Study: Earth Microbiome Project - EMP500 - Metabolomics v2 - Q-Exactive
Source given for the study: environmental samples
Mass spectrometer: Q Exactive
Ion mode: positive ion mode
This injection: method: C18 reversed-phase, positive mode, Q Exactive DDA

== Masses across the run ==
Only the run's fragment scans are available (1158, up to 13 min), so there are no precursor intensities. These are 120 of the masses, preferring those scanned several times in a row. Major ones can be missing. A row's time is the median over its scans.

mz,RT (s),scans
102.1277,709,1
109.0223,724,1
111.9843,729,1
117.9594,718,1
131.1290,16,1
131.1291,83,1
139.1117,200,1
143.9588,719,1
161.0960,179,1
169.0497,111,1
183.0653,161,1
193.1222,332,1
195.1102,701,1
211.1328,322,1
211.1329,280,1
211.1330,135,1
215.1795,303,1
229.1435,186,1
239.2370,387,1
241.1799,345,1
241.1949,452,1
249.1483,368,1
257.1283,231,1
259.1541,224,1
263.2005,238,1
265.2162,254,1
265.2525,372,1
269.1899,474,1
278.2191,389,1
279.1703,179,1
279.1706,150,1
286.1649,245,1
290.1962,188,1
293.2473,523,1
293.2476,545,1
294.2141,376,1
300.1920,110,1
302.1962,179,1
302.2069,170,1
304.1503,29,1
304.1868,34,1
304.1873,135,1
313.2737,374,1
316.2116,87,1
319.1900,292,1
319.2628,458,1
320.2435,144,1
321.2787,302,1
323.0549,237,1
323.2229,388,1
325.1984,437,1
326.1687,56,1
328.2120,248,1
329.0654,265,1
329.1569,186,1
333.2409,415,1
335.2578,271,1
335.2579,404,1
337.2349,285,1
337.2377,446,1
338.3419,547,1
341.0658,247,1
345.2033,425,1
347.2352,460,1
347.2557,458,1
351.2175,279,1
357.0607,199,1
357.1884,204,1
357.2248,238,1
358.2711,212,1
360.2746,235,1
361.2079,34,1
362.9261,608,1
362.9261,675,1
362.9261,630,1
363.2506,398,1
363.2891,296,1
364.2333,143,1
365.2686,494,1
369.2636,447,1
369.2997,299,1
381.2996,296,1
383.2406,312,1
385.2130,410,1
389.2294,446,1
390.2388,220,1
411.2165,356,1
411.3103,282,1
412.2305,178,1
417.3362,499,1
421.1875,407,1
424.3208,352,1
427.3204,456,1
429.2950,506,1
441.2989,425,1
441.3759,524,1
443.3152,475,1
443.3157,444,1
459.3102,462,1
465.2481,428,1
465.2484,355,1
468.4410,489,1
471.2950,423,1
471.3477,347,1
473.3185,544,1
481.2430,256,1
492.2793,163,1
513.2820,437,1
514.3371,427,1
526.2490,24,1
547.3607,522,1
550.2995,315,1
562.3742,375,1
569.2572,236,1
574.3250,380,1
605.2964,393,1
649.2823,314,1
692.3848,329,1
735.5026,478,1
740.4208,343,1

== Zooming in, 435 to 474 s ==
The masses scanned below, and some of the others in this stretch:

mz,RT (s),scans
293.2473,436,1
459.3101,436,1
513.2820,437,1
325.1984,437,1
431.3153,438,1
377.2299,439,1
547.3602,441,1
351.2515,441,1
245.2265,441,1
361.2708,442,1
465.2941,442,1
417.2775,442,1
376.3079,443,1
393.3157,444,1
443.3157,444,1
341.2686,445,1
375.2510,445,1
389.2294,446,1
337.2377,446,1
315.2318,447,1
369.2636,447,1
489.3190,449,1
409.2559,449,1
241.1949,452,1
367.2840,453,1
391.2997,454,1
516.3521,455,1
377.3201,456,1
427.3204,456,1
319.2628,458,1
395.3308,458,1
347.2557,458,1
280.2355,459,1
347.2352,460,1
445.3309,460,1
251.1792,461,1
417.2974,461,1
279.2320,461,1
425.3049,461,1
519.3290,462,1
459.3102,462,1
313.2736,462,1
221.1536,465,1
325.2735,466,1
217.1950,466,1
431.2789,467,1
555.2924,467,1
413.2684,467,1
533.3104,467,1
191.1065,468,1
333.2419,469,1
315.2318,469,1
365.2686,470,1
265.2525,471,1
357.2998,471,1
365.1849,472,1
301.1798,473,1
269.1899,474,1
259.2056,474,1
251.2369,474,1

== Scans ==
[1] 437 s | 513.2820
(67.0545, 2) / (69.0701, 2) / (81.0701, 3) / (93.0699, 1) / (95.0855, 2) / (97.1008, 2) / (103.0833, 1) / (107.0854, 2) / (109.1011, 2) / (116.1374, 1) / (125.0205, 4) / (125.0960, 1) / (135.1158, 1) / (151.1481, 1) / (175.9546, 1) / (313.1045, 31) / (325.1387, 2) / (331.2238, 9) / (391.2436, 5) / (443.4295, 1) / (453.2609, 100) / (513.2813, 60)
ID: Ion C28H42NaO7+, likely [M+Na]+ of C28H42O7; structure open. (p = 0.98).
Annotated peaks: 125.0205 C4H6NaO3+; 313.1045 C16H18NaO5+; 331.2238 C19H32NaO3+ (loss of C9H10O4); 453.2609 C26H38NaO5+ (loss of C2H4O2); 513.2813 C28H42NaO7+ precursor

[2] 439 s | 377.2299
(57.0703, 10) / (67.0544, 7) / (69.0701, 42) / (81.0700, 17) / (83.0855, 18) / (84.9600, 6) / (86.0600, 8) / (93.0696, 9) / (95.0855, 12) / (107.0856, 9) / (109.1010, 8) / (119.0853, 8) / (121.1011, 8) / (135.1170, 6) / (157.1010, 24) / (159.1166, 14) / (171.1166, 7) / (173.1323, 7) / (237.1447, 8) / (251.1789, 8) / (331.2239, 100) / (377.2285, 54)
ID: Ion formula C20H34NaO5+; adduct and structure open. (p = 0.90).
Annotated peaks: 57.0703 C4H9+; 67.0544 C5H7+; 69.0701 C5H9+; 81.0700 C6H9+; 83.0855 C6H11+; 93.0696 C7H9+; 95.0855 C7H11+; 107.0856 C8H11+; 109.1010 C8H13+; 119.0853 C9H11+; 157.1010 C12H13+; 159.1166 C12H15+; 171.1166 C13H15+; 173.1323 C13H17+; 251.1789 C19H23+; 331.2239 C19H32NaO3+ (loss of CH2O2); 377.2285 C20H34NaO5+ precursor

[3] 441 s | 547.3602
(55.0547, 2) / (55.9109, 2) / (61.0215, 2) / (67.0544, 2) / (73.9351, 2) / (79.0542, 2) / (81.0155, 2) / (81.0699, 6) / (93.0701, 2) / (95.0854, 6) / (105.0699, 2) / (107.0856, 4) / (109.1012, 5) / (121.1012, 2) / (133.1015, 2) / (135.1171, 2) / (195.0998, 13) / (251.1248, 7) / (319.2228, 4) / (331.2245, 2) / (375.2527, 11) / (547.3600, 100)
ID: Ion C30H52NaO7+, likely [M+Na]+ of C30H52O7; structure open. (p = 0.92).
Annotated peaks: 55.0547 C4H7+; 67.0544 C5H7+; 79.0542 C6H7+; 81.0699 C6H9+; 93.0701 C7H9+; 95.0854 C7H11+; 105.0699 C8H9+; 107.0856 C8H11+; 109.1012 C8H13+; 195.0998 C9H16NaO3+; 251.1248 C12H20NaO4+; 331.2245 C19H32NaO3+; 375.2527 C23H35O4+; 547.3600 C30H52NaO7+ precursor

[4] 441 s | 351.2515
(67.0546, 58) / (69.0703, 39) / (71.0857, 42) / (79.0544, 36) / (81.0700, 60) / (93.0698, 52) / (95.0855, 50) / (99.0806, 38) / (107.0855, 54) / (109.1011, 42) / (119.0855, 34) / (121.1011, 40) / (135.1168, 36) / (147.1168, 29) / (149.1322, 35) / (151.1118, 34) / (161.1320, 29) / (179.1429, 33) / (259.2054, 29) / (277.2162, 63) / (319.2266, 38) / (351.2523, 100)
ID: Ion formula probably C21H35O4+. (p = 0.80).
Annotated peaks: 67.0546 C5H7+; 69.0703 C5H9+; 71.0857 C5H11+; 79.0544 C6H7+; 81.0700 C6H9+; 93.0698 C7H9+; 95.0855 C7H11+; 99.0806 C6H11O+; 107.0855 C8H11+; 109.1011 C8H13+; 119.0855 C9H11+; 149.1322 C11H17+; 151.1118 C10H15O+; 161.1320 C12H17+ (loss of C9H18O4); 179.1429 C12H19O+ (loss of C9H16O3); 259.2054 C18H27O+ (loss of C3H8O3); 277.2162 C18H29O2+ (loss of C3H6O2); 319.2266 C20H31O3+ (loss of CH4O); 351.2523 C21H35O4+ precursor

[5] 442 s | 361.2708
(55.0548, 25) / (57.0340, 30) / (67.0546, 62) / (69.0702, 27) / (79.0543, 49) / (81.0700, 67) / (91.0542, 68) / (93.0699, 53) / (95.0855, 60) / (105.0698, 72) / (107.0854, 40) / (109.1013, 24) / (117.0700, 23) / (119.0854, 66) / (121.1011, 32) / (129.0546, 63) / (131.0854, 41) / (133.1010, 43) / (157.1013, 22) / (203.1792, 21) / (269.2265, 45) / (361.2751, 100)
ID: Ion formula C21H38NaO3+; adduct and structure open. Another ion of the same compound would help confirm this. (p = 0.91).
Annotated peaks: 55.0548 C4H7+; 57.0340 C3H5O+; 67.0546 C5H7+; 69.0702 C5H9+; 79.0543 C6H7+; 81.0700 C6H9+; 91.0542 C7H7+; 93.0699 C7H9+; 95.0855 C7H11+; 105.0698 C8H9+; 107.0854 C8H11+; 109.1013 C8H13+; 117.0700 C9H9+; 119.0854 C9H11+; 129.0546 C6H9O3+; 157.1013 C12H13+; 203.1792 C15H23+; 269.2265 C20H29+; 361.2751 C21H38NaO3+ precursor

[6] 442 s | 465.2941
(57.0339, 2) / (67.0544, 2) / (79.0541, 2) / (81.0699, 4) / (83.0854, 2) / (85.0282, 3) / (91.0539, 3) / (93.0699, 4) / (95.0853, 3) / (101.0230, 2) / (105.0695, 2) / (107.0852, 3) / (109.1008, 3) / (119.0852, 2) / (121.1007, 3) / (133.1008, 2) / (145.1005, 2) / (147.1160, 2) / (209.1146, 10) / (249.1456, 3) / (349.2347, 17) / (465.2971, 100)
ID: By mass alone: 119.0852 C9H11+, 109.1008 C8H13+, 107.0852 C8H11+, 105.0695 C8H9+, 101.0230 C4H5O3+, 95.0853 C7H11+, 93.0699 C7H9+, 91.0539 C7H7+, 85.0282 C4H5O2+, 83.0854 C6H11+, 81.0699 C6H9+, 79.0541 C6H7+, 67.0544 C5H7+, 57.0339 C3H5O+. Often a marker: 91.0539 (benzyl or tropylium); isomers are possible.

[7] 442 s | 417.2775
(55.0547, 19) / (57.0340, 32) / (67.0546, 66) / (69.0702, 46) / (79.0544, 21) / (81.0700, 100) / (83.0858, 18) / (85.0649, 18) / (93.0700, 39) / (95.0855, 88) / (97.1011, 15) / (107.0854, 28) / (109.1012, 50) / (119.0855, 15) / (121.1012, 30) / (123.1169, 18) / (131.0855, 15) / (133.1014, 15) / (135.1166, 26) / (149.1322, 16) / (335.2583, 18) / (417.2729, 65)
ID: Tentative formulas, best first: C29H37O2+ 0.23; C21H41N2O4S+ 0.13. By mass alone: 149.1322 C11H17+, 123.1169 C9H15+, 119.0855 C9H11+, 109.1012 C8H13+, 107.0854 C8H11+, 97.1011 C7H13+, 95.0855 C7H11+, 93.0700 C7H9+, 85.0649 C5H9O+, 83.0858 C6H11+, 81.0700 C6H9+, 79.0544 C6H7+, 69.0702 C5H9+, 67.0546 C5H7+, 57.0340 C3H5O+, 55.0547 C4H7+.

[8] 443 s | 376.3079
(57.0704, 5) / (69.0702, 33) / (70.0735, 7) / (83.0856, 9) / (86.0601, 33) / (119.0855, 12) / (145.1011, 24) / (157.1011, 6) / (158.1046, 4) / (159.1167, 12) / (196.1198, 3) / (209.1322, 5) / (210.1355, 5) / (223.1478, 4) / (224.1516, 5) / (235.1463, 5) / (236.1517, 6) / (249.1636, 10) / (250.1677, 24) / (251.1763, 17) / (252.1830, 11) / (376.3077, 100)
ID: Ion formula C28H39+; adduct and structure open. What was isolated is the M+1 isotope of that ion. (p = 0.94)

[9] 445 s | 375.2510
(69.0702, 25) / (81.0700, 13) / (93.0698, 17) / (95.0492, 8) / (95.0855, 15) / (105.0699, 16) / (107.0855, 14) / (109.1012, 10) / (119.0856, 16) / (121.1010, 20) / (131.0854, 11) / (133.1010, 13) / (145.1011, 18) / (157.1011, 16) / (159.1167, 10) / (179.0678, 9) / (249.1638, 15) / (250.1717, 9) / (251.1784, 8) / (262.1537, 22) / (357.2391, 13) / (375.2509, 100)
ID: Ion C21H36NaO4+, likely [M+Na]+ of C21H36O4; structure open. (p = 0.91).
Annotated peaks: 69.0702 C5H9+; 81.0700 C6H9+; 93.0698 C7H9+; 95.0492 C6H7O+; 95.0855 C7H11+; 105.0699 C8H9+; 107.0855 C8H11+; 109.1012 C8H13+; 119.0856 C9H11+; 157.1011 C12H13+; 159.1167 C12H15+; 179.0678 C8H12NaO3+ (loss of C13H24O); 251.1784 C19H23+; 357.2391 C21H34NaO3+ (loss of H2O); 375.2509 C21H36NaO4+ precursor

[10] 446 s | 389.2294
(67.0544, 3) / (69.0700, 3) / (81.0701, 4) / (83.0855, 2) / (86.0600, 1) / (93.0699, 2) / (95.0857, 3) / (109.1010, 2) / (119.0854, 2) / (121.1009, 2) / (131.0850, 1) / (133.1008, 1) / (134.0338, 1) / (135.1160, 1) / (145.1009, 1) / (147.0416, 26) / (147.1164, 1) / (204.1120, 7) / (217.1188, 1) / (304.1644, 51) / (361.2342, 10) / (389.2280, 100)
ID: Ion formula C21H34NaO5+; adduct and structure open. Another ion of the same compound would help confirm this. (p = 0.95).
Annotated peaks: 67.0544 C5H7+; 69.0700 C5H9+; 81.0701 C6H9+; 93.0699 C7H9+; 95.0857 C7H11+; 147.0416 C7H8NaO2+; 304.1644 C16H25NaO4+•; 361.2342 C20H34NaO4+ (loss of CO); 389.2280 C21H34NaO5+ precursor

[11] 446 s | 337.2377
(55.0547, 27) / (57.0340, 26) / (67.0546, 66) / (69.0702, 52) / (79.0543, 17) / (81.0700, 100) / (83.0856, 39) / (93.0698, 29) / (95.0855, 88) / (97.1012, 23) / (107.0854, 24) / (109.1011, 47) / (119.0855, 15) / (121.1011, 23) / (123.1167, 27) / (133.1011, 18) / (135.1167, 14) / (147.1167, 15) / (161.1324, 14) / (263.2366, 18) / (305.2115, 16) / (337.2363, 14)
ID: Ion formula C20H33O4+; adduct and structure open. A better scan would help confirm this. (p = 0.95).
Annotated peaks: 55.0547 C4H7+; 57.0340 C3H5O+; 67.0546 C5H7+; 69.0702 C5H9+; 79.0543 C6H7+; 81.0700 C6H9+; 83.0856 C6H11+; 93.0698 C7H9+; 95.0855 C7H11+; 97.1012 C7H13+; 107.0854 C8H11+; 109.1011 C8H13+; 119.0855 C9H11+; 123.1167 C9H15+; 161.1324 C12H17+ (loss of C8H16O4); 263.2366 C18H31O+ (loss of C2H2O3); 305.2115 C19H29O3+ (loss of CH4O); 337.2363 C20H33O4+ precursor

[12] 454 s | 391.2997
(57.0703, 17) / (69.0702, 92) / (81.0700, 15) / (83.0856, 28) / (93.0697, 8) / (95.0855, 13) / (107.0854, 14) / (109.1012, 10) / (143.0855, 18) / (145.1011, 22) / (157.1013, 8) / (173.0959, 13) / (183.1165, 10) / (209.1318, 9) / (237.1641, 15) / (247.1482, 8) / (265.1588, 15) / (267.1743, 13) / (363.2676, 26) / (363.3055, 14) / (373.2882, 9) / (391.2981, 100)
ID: Ion formula C28H39O+; adduct and structure open. (p = 0.97).
Annotated peaks: 57.0703 C4H9+; 69.0702 C5H9+; 81.0700 C6H9+; 83.0856 C6H11+; 93.0697 C7H9+; 95.0855 C7H11+; 107.0854 C8H11+; 109.1012 C8H13+; 143.0855 C11H11+; 157.1013 C12H13+; 173.0959 C12H13O+; 183.1165 C14H15+; 209.1318 C16H17+ (loss of C12H22O); 237.1641 C18H21+ (loss of C10H18O); 247.1482 C19H19+ (loss of C9H20O); 265.1588 C19H21O+ (loss of C9H18); 267.1743 C19H23O+ (loss of C9H16); 363.2676 C26H35O+ (loss of C2H4); 363.3055 C27H39+ (loss of CO); 373.2882 C28H37+ (loss of H2O); 391.2981 C28H39O+ precursor

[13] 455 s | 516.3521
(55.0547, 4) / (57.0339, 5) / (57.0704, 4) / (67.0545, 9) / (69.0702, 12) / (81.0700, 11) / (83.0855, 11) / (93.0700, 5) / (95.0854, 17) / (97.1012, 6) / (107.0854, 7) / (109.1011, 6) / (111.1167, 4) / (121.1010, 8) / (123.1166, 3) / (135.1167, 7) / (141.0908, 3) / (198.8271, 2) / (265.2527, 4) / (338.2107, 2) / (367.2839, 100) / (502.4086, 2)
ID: Tentative formulas, best first: C27H50NO8+ 0.39. By mass alone: 109.1011 C8H13+, 107.0854 C8H11+, 97.1012 C7H13+, 95.0854 C7H11+, 83.0855 C6H11+, 81.0700 C6H9+, 69.0702 C5H9+, 67.0545 C5H7+.

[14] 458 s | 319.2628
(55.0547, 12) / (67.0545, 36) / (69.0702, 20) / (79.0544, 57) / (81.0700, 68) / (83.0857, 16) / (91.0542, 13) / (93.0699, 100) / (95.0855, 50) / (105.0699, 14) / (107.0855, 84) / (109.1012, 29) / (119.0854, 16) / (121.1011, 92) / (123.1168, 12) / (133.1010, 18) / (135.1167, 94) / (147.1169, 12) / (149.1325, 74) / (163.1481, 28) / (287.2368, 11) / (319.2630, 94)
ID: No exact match. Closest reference: FA 18:3;O ([M+H-H2O]+ 277.2162), shifted by +42.0470 (+C3H6). (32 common, 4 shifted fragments) That gives C21H35O2+. Reads as C3H6 more (longer chain).
Annotated peaks: 55.0547 C4H7+; 67.0545 C5H7+; 69.0702 C5H9+; 79.0544 C6H7+; 81.0700 C6H9+; 83.0857 C6H11+; 91.0542 C7H7+; 93.0699 C7H9+; 95.0855 C7H11+; 105.0699 C8H9+; 107.0855 C8H11+; 109.1012 C8H13+; 119.0854 C9H11+; 123.1168 C9H15+ (loss of C12H20O2); 149.1325 C11H17+ (loss of C10H18O2); 163.1481 C12H19+ (loss of C9H16O2); 319.2630 C21H35O2+ precursor

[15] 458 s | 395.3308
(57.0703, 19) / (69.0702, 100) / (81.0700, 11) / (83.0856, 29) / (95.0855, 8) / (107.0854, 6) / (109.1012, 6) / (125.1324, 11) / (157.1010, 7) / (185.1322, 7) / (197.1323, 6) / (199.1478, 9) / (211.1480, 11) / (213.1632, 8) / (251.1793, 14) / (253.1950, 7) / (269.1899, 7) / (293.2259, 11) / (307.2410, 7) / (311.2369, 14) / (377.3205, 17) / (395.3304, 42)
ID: Ion C28H43O+, likely [M+H]+ of C28H42O; structure open. (p = 0.77).
Ranked candidates: CC(C)C(C)C=CC(C)C1CC=C2C3=C(CCC21C)C1(C)CCC(O)CC1=CC3 as [M+H]+: 0.22; Cerevisterol, CC(C)C(C)C=CC(C)C1CCC2C3=CC(O)C4(O)CC(O)CCC4(C)C3CCC21C as [M+H-2H2O]+: 0.14; not listed: 0.64
Annotated peaks: 57.0703 C4H9+; 69.0702 C5H9+; 81.0700 C6H9+; 83.0856 C6H11+; 95.0855 C7H11+; 107.0854 C8H11+; 109.1012 C8H13+; 125.1324 C9H17+; 157.1010 C12H13+; 185.1322 C14H17+; 197.1323 C15H17+ (loss of C13H26O); 199.1478 C15H19+ (loss of C13H24O); 211.1480 C16H19+ (loss of C12H24O); 213.1632 C16H21+ (loss of C12H22O); 251.1793 C19H23+ (loss of C9H20O); 253.1950 C19H25+ (loss of C9H18O); 269.1899 C19H25O+ (loss of C9H18); 293.2259 C22H29+ (loss of C6H14O); 307.2410 C23H31+ (loss of C5H12O); 311.2369 C22H31O+ (loss of C6H12); 377.3205 C28H41+ (loss of H2O); 395.3304 C28H43O+ precursor

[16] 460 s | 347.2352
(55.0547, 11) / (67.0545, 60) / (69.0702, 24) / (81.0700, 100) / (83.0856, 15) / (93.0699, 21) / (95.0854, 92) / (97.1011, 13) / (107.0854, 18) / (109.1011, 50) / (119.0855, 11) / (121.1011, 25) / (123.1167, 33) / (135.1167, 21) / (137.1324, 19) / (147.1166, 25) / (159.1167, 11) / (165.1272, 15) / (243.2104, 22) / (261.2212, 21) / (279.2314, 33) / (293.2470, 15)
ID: Formula C18H35O4P ([M+H]+), rings plus double bonds: 2. No structure assigned.
Annotated peaks: 55.0547 C4H7+; 67.0545 C5H7+; 69.0702 C5H9+; 81.0700 C6H9+; 83.0856 C6H11+; 93.0699 C7H9+; 95.0854 C7H11+; 97.1011 C7H13+; 107.0854 C8H11+; 109.1011 C8H13+; 119.0855 C9H11+; 123.1167 C9H15+; 137.1324 C10H17+; 159.1167 C12H15+; 165.1272 C11H17O+; 243.2104 C18H27+; 261.2212 C18H29O+

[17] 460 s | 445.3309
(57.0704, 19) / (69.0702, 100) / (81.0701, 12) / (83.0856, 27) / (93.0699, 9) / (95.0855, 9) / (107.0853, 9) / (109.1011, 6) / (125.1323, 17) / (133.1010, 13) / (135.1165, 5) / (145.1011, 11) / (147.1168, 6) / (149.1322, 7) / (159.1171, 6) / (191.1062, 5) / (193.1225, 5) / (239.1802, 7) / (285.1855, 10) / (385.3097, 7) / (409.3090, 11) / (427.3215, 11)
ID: Ion C28H45O4+, likely [M+H]+ of C28H44O4; structure open. (p = 0.84).
Annotated peaks: 57.0704 C4H9+; 69.0702 C5H9+; 81.0701 C6H9+; 83.0856 C6H11+; 93.0699 C7H9+; 95.0855 C7H11+; 107.0853 C8H11+; 109.1011 C8H13+; 125.1323 C9H17+; 149.1322 C11H17+; 159.1171 C12H15+; 191.1062 C12H15O2+; 193.1225 C12H17O2+; 239.1802 C18H23+; 285.1855 C19H25O2+ (loss of C9H20O2); 385.3097 C26H41O2+ (loss of C2H4O2); 409.3090 C28H41O2+ (loss of 2 H2O); 427.3215 C28H43O3+ (loss of H2O)

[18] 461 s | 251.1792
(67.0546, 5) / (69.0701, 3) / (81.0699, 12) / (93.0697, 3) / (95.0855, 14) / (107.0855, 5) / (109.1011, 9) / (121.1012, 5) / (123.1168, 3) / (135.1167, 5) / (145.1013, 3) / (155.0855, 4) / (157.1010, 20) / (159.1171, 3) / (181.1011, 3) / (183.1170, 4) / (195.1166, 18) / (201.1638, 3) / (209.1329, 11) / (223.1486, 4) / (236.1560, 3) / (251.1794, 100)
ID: Ion formula C19H23+; adduct and structure open. A better scan would help confirm this. (p = 0.93).
Annotated peaks: 67.0546 C5H7+ (loss of C14H16); 69.0701 C5H9+ (loss of C14H14); 81.0699 C6H9+ (loss of C13H14); 93.0697 C7H9+ (loss of C12H14); 95.0855 C7H11+ (loss of C12H12); 107.0855 C8H11+ (loss of C11H12); 109.1011 C8H13+ (loss of C11H10); 123.1168 C9H15+ (loss of C10H8); 155.0855 C12H11+ (loss of C7H12); 157.1010 C12H13+ (loss of C7H10); 159.1171 C12H15+ (loss of C7H8); 181.1011 C14H13+ (loss of C5H10); 183.1170 C14H15+ (loss of C5H8); 195.1166 C15H15+ (loss of C4H8); 201.1638 C15H21+ (loss of C4H2); 209.1329 C16H17+ (loss of C3H6); 223.1486 C17H19+ (loss of C2H4); 236.1560 C18H20+•; 251.1794 C19H23+ precursor

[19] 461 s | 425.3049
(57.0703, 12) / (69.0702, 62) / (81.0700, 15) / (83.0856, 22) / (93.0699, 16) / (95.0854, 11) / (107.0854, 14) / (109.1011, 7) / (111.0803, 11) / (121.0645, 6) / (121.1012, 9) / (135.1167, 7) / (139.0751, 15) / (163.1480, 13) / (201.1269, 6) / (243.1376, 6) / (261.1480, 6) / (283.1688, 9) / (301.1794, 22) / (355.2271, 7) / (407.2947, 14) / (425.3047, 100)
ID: Ion formula C28H41O3+; adduct and structure open. (p = 0.91).
Annotated peaks: 57.0703 C4H9+; 69.0702 C5H9+; 81.0700 C6H9+; 83.0856 C6H11+; 93.0699 C7H9+; 95.0854 C7H11+; 107.0854 C8H11+; 109.1011 C8H13+; 111.0803 C7H11O+; 121.0645 C8H9O+; 139.0751 C8H11O2+; 163.1480 C12H19+; 201.1269 C14H17O+; 243.1376 C16H19O2+ (loss of C12H22O); 261.1480 C16H21O3+ (loss of C12H20); 283.1688 C19H23O2+ (loss of C9H18O); 301.1794 C19H25O3+ (loss of C9H16); 355.2271 C23H31O3+ (loss of C5H10); 407.2947 C28H39O2+ (loss of H2O); 425.3047 C28H41O3+ precursor

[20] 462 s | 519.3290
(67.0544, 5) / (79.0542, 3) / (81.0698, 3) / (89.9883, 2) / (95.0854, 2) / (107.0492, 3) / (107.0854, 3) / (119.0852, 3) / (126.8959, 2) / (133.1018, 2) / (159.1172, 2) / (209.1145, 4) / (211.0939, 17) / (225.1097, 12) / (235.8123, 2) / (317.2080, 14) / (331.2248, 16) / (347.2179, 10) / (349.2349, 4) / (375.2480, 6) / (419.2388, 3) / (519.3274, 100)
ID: Ion C28H48NaO7+, likely [M+Na]+ of C28H48O7; structure open. (p = 0.90).
Annotated peaks: 67.0544 C5H7+; 79.0542 C6H7+; 81.0698 C6H9+; 95.0854 C7H11+; 107.0492 C7H7O+; 107.0854 C8H11+; 119.0852 C9H11+; 159.1172 C12H15+; 209.1145 C10H18NaO3+; 211.0939 C9H16NaO4+; 225.1097 C10H18NaO4+; 317.2080 C18H30NaO3+; 331.2248 C19H32NaO3+ (loss of C9H16O4); 349.2349 C19H34NaO4+ (loss of C9H14O3); 519.3274 C28H48NaO7+ precursor

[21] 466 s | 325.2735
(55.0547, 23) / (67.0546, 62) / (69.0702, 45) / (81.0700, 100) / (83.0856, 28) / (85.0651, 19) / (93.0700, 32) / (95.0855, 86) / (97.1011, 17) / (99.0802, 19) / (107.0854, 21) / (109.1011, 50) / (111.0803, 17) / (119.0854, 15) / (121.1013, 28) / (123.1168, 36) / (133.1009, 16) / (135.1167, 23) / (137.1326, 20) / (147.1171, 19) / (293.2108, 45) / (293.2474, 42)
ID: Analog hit: FA 18:2;O | [M+H]+ | delta +28.0313 | +C2H4. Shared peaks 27, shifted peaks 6. Likely C20H36O3, observed as [M+H]+. Probably C2H4 more (chain two carbons longer, or two methyls); the site is not known. The link is tentative.
Annotated peaks: 55.0547 C4H7+; 67.0546 C5H7+; 69.0702 C5H9+; 81.0700 C6H9+; 83.0856 C6H11+; 85.0651 C5H9O+; 93.0700 C7H9+; 95.0855 C7H11+; 97.1011 C7H13+; 99.0802 C6H11O+; 107.0854 C8H11+; 109.1011 C8H13+; 111.0803 C7H11O+; 119.0854 C9H11+; 123.1168 C9H15+; 137.1326 C10H17+ (loss of C10H20O3)

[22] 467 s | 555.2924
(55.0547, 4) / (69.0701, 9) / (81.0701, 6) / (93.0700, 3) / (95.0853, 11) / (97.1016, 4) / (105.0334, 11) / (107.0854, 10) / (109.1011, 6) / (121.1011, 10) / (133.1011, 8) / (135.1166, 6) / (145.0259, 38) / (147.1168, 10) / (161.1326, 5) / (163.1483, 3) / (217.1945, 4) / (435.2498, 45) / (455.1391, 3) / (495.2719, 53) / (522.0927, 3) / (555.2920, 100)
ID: Ion C30H44NaO8+, likely [M+Na]+ of C30H44O8; structure open. (p = 0.98).
Annotated peaks: 55.0547 C4H7+; 69.0701 C5H9+; 81.0701 C6H9+; 93.0700 C7H9+; 95.0853 C7H11+; 97.1016 C7H13+; 105.0334 C7H5O+; 107.0854 C8H11+; 109.1011 C8H13+; 145.0259 C7H6NaO2+; 161.1326 C12H17+; 163.1483 C12H19+; 217.1945 C16H25+; 435.2498 C26H36NaO4+ (loss of C4H8O4); 495.2719 C28H40NaO6+ (loss of C2H4O2); 555.2920 C30H44NaO8+ precursor

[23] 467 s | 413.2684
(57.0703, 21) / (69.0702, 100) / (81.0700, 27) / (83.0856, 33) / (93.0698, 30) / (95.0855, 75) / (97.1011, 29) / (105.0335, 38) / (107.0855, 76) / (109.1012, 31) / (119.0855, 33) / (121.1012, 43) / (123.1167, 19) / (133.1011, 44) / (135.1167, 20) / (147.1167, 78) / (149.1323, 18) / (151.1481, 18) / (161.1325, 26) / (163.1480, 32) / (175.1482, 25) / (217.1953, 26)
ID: Ion formula probably C26H37O4+. (p = 0.83).
Annotated peaks: 57.0703 C4H9+; 69.0702 C5H9+; 81.0700 C6H9+; 83.0856 C6H11+; 93.0698 C7H9+; 95.0855 C7H11+; 97.1011 C7H13+; 105.0335 C7H5O+; 107.0855 C8H11+; 109.1012 C8H13+; 119.0855 C9H11+; 123.1167 C9H15+; 149.1323 C11H17+; 151.1481 C11H19+; 161.1325 C12H17+; 163.1480 C12H19+; 175.1482 C13H19+; 217.1953 C16H25+ (loss of C10H12O4)

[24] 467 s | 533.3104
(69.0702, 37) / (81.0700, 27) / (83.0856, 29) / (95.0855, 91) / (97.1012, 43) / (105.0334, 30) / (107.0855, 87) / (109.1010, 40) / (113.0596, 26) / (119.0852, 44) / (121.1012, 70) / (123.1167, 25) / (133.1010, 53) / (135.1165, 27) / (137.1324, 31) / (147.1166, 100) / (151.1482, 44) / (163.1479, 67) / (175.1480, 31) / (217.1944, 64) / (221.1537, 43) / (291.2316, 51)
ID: Comes out with scan 22, and the two masses fit one molecule, C30H44O8, as [M+Na]+ there and [M+H]+ here. The ion is then C30H45O8+.
Annotated peaks: 69.0702 C5H9+; 81.0700 C6H9+; 83.0856 C6H11+; 95.0855 C7H11+; 97.1012 C7H13+; 105.0334 C7H5O+; 107.0855 C8H11+; 109.1010 C8H13+; 113.0596 C6H9O2+; 119.0852 C9H11+; 123.1167 C9H15+; 137.1324 C10H17+; 151.1482 C11H19+; 163.1479 C12H19+; 175.1480 C13H19+; 217.1944 C16H25+; 221.1537 C14H21O2+; 291.2316 C19H31O2+

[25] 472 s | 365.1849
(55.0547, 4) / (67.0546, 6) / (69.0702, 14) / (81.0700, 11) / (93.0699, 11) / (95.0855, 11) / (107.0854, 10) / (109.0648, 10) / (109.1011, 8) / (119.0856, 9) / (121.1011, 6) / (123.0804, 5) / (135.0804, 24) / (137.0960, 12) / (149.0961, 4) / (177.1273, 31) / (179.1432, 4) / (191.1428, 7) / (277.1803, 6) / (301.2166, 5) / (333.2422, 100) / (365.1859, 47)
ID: By mass alone: 137.0960 C9H13O+, 135.0804 C9H11O+, 123.0804 C8H11O+, 119.0856 C9H11+, 109.1011 C8H13+, 109.0648 C7H9O+, 107.0854 C8H11+, 95.0855 C7H11+, 93.0699 C7H9+, 81.0700 C6H9+, 69.0702 C5H9+, 67.0546 C5H7+.

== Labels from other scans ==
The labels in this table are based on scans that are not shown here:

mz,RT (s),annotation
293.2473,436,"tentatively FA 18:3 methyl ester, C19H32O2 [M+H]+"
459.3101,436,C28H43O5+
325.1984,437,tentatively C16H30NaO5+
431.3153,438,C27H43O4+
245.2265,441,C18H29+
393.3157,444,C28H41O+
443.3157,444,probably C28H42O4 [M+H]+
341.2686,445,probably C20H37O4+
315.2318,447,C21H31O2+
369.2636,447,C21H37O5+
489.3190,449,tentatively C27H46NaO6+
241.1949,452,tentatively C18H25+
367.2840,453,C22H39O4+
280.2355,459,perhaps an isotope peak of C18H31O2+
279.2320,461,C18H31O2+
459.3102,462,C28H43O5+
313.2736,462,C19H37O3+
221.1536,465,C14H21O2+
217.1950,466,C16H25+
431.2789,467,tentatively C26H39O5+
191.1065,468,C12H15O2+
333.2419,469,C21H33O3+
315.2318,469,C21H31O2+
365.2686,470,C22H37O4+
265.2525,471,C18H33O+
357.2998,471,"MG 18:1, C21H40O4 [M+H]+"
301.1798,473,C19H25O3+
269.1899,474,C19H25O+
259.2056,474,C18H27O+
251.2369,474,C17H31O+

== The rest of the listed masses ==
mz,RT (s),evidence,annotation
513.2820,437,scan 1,probably C28H42O7 [M+Na]+
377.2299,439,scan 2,C20H34NaO5+
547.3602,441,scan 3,probably C30H52O7 [M+Na]+
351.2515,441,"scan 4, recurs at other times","tentatively C21H35O4+ (perhaps background, or a peak's tail)"
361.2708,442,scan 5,probably C21H38NaO3+
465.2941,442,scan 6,unknown
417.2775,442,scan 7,unknown
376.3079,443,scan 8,perhaps an isotope peak of C28H39+
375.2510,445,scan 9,probably C21H36O4 [M+Na]+
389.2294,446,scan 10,probably C21H34NaO5+
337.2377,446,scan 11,probably C20H33O4+
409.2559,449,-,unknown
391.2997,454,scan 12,C28H39O+
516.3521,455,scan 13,unknown
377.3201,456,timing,probably [M+H-H2O]+ of the molecule that gives 395.3308 (C28H42O)
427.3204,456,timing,probably [M+H-H2O]+ of the molecule that gives 445.3309 (C28H44O4)
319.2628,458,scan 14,C21H35O2+
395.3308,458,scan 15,probably C28H42O [M+H]+
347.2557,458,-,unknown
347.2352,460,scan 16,probably C18H35O4P [M+H]+
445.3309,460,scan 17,probably C28H44O4 [M+H]+
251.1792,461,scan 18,probably C19H23+
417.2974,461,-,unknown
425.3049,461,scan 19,C28H41O3+
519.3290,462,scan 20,probably C28H48O7 [M+Na]+
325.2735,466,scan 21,probably C20H36O3 [M+H]+
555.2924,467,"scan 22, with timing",probably [M+Na]+ of the molecule that gives 533.3104 (C30H44O8)
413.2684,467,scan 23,tentatively C26H37O4+
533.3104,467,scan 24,probably C30H44O8 [M+H]+
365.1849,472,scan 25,unknown

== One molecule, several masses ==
- At 458 s, 2 masses probably come from one molecule, C28H42O: 395.3308 [M+H]+ and 377.3201 [M+H-H2O]+.
- At 460 s, 2 masses probably come from one molecule, C28H44O4: 445.3309 [M+H]+ and 427.3204 [M+H-H2O]+.
- At 467 s, 2 masses probably come from one molecule, C30H44O8: 533.3104 [M+H]+ and 555.2924 [M+Na]+.